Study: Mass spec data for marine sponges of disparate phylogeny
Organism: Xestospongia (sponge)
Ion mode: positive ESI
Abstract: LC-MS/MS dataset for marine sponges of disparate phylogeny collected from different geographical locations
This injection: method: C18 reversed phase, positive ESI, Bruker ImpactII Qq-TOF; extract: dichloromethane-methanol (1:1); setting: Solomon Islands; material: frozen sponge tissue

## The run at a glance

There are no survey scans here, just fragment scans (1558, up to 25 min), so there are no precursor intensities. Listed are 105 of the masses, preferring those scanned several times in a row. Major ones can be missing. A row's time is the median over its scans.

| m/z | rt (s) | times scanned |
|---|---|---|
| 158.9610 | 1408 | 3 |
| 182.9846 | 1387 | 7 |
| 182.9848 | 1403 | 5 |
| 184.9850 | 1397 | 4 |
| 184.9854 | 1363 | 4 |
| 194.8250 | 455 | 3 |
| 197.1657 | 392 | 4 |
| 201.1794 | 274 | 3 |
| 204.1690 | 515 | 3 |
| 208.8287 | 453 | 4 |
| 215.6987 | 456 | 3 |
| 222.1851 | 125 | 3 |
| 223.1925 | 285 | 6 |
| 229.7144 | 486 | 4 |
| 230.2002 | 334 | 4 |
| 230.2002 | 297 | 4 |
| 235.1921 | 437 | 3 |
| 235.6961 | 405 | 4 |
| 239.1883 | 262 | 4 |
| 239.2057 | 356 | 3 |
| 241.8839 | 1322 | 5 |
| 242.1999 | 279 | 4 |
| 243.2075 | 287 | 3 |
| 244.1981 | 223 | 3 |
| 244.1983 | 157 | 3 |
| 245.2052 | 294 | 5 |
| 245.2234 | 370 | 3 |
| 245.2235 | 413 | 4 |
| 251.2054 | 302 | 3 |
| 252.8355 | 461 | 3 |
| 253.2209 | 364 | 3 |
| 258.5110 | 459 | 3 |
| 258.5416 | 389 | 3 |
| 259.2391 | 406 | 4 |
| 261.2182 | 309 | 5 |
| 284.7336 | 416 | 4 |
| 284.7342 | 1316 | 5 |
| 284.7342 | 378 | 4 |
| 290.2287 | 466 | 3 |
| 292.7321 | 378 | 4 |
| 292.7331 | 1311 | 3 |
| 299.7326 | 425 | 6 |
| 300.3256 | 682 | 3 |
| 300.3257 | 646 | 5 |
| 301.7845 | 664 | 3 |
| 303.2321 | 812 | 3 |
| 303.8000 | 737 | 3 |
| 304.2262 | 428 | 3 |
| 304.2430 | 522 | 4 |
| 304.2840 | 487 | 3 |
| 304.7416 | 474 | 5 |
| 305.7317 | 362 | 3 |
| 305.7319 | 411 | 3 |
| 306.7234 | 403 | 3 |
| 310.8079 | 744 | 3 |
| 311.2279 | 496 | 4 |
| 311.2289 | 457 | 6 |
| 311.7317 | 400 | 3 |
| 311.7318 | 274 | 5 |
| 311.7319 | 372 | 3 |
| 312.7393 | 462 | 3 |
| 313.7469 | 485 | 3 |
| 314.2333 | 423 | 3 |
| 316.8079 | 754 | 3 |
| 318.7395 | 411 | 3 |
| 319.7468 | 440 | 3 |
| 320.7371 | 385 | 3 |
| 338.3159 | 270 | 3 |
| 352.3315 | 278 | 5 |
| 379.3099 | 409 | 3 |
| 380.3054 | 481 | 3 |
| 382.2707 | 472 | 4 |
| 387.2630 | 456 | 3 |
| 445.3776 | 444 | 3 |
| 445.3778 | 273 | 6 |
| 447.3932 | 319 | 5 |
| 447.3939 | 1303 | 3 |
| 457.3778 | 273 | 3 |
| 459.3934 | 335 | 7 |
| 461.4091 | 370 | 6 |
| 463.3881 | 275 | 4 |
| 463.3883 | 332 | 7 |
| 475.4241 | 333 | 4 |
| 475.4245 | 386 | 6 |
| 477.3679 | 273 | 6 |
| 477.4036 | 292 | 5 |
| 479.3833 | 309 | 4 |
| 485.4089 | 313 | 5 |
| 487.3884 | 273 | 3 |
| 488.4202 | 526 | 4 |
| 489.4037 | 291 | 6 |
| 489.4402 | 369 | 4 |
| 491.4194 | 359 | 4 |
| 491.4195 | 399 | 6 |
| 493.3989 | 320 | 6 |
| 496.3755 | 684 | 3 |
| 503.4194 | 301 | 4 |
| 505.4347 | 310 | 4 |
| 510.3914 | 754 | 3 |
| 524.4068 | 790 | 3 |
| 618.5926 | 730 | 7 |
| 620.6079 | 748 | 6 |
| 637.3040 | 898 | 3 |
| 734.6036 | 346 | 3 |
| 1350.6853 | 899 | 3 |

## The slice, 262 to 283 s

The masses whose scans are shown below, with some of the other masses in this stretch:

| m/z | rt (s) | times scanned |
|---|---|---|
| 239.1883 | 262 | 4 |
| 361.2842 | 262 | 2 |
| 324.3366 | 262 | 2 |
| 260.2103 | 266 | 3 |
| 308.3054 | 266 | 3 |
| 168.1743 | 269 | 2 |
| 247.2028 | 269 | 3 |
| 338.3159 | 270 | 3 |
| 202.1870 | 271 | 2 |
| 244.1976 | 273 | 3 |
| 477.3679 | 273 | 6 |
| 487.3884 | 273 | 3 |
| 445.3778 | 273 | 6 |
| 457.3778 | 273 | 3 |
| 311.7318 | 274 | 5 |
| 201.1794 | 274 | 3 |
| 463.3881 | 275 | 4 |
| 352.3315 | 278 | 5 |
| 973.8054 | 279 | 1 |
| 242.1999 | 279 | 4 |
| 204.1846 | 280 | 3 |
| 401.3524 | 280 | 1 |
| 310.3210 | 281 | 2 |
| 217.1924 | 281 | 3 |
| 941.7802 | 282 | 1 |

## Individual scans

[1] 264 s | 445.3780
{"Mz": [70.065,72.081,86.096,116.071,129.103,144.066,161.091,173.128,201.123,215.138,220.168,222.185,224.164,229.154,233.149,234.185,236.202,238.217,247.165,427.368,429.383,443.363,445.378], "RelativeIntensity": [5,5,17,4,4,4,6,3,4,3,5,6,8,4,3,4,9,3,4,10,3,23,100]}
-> C28H49N2O2+; most likely C28H48N2O2 as [M+H]+. No structure assigned. Confidence 0.87.
Peak assignments:
  m/z 445.378 C28H49N2O2+ precursor
  m/z 427.368 C28H47N2O+ loss of H2O
  m/z 238.217 C15H28NO+
  m/z 236.202 C15H26NO+
  m/z 234.185 C15H24NO+
  m/z 224.164 C13H22NO2+
  m/z 222.185 C14H24NO+
  m/z 220.168 C14H22NO+
  m/z 173.128 C8H17N2O2+
  m/z 129.103 C6H13N2O+
  m/z 116.071 C5H10NO2+
  m/z 86.096 C5H12N+
  m/z 72.081 C4H10N+
  m/z 70.065 C4H8N+

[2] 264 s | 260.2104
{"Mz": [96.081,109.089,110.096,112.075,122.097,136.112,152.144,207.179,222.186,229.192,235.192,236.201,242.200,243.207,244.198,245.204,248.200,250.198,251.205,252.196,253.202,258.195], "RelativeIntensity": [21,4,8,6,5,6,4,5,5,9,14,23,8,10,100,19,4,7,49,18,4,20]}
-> Low-mass fragments fit 136.112 C9H14N+, 122.097 C8H12N+, 110.096 C7H12N+, 96.081 C6H10N+.

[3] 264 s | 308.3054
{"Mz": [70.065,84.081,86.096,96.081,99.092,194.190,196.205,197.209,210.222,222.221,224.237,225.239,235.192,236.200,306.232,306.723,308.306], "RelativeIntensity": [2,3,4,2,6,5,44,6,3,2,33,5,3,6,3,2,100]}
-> Ranked ion formulas (unconfirmed): C19H38N3+, score 0.65. If C19H38N3+: assigned product ions: 224.237 C15H30N+, 222.221 C15H28N+, 210.222 C14H28N+, 196.205 C13H26N+, 194.190 C13H24N+, 99.092 C5H11N2+, 96.081 C6H10N+, 86.096 C5H12N+, 84.081 C5H10N+, 70.065 C4H8N+.

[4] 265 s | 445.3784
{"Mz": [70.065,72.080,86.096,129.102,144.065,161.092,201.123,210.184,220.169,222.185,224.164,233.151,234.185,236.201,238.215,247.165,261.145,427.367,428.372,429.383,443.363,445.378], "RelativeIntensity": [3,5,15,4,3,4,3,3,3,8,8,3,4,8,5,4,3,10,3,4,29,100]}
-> C28H49N2O2+; most likely C28H48N2O2 as [M+H]+. No structure assigned. Confidence 0.89.
Peak assignments:
  m/z 445.378 C28H49N2O2+ precursor
  m/z 427.367 C28H47N2O+ loss of H2O
  m/z 238.215 C15H28NO+
  m/z 236.201 C15H26NO+
  m/z 234.185 C15H24NO+
  m/z 224.164 C13H22NO2+
  m/z 222.185 C14H24NO+
  m/z 220.169 C14H22NO+
  m/z 210.184 C13H24NO+
  m/z 129.102 C6H13N2O+
  m/z 86.096 C5H12N+
  m/z 72.080 C4H10N+
  m/z 70.065 C4H8N+

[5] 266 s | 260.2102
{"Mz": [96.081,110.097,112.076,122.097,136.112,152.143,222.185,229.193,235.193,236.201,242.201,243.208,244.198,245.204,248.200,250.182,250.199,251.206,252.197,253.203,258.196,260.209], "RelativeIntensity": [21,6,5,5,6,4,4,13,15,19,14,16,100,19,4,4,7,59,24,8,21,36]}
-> Precursor loses H2O to 242.201. Low-mass fragments fit 136.112 C9H14N+, 122.097 C8H12N+, 110.097 C7H12N+, 96.081 C6H10N+.

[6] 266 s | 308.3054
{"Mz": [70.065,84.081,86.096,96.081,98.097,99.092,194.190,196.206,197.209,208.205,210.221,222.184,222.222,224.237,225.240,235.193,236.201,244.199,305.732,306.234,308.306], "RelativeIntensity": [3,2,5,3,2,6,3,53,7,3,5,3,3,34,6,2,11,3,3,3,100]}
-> Ranked ion formulas (unconfirmed): C19H38N3+, score 0.12. Low-mass fragments fit 99.092 C5H11N2+, 96.081 C6H10N+, 86.096 C5H12N+, 70.065 C4H8N+.

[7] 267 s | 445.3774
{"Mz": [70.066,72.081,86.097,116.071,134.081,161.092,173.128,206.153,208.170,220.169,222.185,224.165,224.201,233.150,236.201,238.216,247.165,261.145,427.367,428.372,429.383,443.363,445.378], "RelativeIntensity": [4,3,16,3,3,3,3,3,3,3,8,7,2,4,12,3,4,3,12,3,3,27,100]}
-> C28H49N2O2+; most likely C28H48N2O2 as [M+H]+. No structure assigned. Confidence 0.89.
Peak assignments:
  m/z 445.378 C28H49N2O2+ precursor
  m/z 427.367 C28H47N2O+ loss of H2O
  m/z 238.216 C15H28NO+
  m/z 236.201 C15H26NO+
  m/z 224.201 C14H26NO+
  m/z 224.165 C13H22NO2+
  m/z 222.185 C14H24NO+
  m/z 220.169 C14H22NO+
  m/z 208.170 C13H22NO+
  m/z 206.153 C13H20NO+
  m/z 173.128 C8H17N2O2+
  m/z 116.071 C5H10NO2+
  m/z 86.097 C5H12N+
  m/z 72.081 C4H10N+
  m/z 70.066 C4H8N+

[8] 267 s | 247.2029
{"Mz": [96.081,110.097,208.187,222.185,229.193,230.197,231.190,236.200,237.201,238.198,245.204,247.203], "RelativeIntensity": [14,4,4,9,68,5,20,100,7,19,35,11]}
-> Precursor loses H2O to 229.193.

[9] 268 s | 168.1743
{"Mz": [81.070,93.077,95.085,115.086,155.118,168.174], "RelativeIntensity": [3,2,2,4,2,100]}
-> Ion formula C11H22N+; adduct and structure open.

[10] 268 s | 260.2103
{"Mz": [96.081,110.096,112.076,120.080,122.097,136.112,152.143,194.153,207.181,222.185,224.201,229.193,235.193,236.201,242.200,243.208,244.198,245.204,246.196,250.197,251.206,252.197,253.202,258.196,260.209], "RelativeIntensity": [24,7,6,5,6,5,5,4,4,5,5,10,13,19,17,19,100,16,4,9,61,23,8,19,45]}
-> Precursor loses H2O to 242.200. Low-mass fragments fit 152.143 C10H18N+, 122.097 C8H12N+, 110.096 C7H12N+, 96.081 C6H10N+.

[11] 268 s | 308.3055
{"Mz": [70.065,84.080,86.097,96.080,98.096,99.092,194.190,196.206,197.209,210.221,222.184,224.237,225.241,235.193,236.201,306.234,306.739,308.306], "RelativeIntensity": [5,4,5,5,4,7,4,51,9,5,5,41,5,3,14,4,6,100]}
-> Ranked ion formulas (unconfirmed): C19H38N3+, score 0.32. Low-mass fragments fit 99.092 C5H11N2+, 98.096 C6H12N+, 86.097 C5H12N+, 84.080 C5H10N+, 70.065 C4H8N+.

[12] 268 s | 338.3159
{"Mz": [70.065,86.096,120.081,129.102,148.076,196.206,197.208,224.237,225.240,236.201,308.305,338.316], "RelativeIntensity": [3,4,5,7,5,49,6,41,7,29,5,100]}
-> Ion formula probably C20H40N3O+. Confidence 0.63.
Peak assignments:
  m/z 338.316 C20H40N3O+ precursor
  m/z 308.305 C19H38N3+ loss of CH2O
  m/z 236.201 C15H26NO+ loss of C5H14N2
  m/z 224.237 C15H30N+ loss of C5H10N2O
  m/z 196.206 C13H26N+ loss of C7H14N2O
  m/z 148.076 C9H10NO+
  m/z 129.102 C6H13N2O+
  m/z 86.096 C5H12N+
  m/z 70.065 C4H8N+

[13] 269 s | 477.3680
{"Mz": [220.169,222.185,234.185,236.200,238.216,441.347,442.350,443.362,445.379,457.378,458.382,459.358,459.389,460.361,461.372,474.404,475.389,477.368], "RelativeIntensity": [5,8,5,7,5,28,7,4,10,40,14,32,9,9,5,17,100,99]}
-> C28H49N2O4+; most likely C28H48N2O4 as [M+H]+. No structure assigned.

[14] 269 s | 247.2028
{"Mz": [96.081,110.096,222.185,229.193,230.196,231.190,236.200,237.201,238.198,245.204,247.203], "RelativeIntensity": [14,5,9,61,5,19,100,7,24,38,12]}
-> Precursor loses H2O to 229.193.

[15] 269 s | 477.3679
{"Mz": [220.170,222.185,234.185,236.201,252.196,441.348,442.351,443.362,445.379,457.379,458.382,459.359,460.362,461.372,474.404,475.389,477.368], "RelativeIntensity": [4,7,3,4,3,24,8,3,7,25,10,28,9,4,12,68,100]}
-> C28H49N2O4+; most likely C28H48N2O4 as [M+H]+. No structure assigned.

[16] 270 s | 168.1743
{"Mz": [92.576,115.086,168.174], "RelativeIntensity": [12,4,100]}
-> Ion formula C11H22N+; adduct and structure open. A better scan would help confirm this.

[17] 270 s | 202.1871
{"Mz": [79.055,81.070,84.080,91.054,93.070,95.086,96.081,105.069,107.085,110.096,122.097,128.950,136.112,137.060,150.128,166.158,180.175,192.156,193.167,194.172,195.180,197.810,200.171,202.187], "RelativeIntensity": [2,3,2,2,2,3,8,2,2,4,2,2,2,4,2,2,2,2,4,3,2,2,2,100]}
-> No confident match or formula.

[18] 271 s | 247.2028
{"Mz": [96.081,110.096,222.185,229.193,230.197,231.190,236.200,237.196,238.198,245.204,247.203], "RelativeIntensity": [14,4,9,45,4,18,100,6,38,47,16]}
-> Precursor loses H2O to 229.193.

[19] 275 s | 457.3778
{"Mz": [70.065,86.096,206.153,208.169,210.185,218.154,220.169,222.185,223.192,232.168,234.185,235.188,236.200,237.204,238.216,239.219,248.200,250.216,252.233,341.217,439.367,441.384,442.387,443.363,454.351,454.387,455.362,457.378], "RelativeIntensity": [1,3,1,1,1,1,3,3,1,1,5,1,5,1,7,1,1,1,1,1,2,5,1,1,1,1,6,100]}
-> Ion formula probably C29H49N2O2+. Confidence 0.72.
Peak assignments:
  m/z 457.378 C29H49N2O2+ precursor
  m/z 443.363 C28H47N2O2+ loss of CH2
  m/z 439.367 C29H47N2O+ loss of H2O
  m/z 252.233 C16H30NO+
  m/z 250.216 C16H28NO+
  m/z 248.200 C16H26NO+
  m/z 238.216 C15H28NO+
  m/z 236.200 C15H26NO+
  m/z 234.185 C15H24NO+
  m/z 232.168 C15H22NO+
  m/z 222.185 C14H24NO+
  m/z 220.169 C14H22NO+
  m/z 218.154 C14H20NO+
  m/z 210.185 C13H24NO+
  m/z 208.169 C13H22NO+
  m/z 206.153 C13H20NO+
  m/z 86.096 C5H12N+
  m/z 70.065 C4H8N+

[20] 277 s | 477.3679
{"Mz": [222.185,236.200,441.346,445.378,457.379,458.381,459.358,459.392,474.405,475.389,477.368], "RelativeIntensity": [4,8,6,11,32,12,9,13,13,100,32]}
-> C28H49N2O4+; most likely C28H48N2O4 as [M+H]+. No structure assigned. Much of the strong signal is not assigned to this ion.

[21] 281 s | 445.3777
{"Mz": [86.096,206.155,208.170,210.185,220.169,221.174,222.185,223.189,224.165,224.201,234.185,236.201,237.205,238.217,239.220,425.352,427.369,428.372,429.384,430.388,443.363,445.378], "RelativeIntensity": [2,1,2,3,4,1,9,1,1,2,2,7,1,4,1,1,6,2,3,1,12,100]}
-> Ion formula C28H49N2O2+; adduct and structure open. Confidence 0.97.
Peak assignments:
  m/z 445.378 C28H49N2O2+ precursor
  m/z 427.369 C28H47N2O+ loss of H2O
  m/z 238.217 C15H28NO+
  m/z 236.201 C15H26NO+
  m/z 234.185 C15H24NO+
  m/z 224.201 C14H26NO+
  m/z 224.165 C13H22NO2+
  m/z 222.185 C14H24NO+
  m/z 220.169 C14H22NO+
  m/z 210.185 C13H24NO+
  m/z 208.170 C13H22NO+
  m/z 206.155 C13H20NO+
  m/z 86.096 C5H12N+

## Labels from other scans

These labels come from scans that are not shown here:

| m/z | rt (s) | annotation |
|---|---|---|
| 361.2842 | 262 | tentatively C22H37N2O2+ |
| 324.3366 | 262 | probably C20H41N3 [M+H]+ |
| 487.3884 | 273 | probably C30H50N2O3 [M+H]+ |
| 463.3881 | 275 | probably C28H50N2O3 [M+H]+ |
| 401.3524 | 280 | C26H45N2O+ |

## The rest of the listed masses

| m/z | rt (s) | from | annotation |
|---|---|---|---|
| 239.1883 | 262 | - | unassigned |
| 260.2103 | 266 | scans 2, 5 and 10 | unassigned |
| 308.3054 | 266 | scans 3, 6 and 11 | unassigned |
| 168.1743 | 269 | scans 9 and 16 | probably C11H22N+ |
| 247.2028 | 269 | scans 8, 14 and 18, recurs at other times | unassigned (perhaps background, or a peak's tail) |
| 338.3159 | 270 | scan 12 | tentatively C20H40N3O+ |
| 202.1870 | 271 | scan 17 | unassigned |
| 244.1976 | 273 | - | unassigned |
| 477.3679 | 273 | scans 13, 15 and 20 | probably C28H48N2O4 [M+H]+ |
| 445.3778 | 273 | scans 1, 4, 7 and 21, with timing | probably [M+H-H2O]+ of the molecule that gives 463.3881 (C28H50N2O3) |
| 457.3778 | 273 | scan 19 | tentatively C29H49N2O2+ |
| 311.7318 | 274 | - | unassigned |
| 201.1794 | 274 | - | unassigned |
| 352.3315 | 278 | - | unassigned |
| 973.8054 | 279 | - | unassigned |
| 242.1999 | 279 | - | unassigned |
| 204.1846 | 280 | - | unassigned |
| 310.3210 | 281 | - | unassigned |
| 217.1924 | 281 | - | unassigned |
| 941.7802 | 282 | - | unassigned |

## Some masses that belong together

- At 275 s, 2 masses probably come from one molecule, C28H50N2O3: 463.3881 [M+H]+ and 445.3778 [M+H-H2O]+.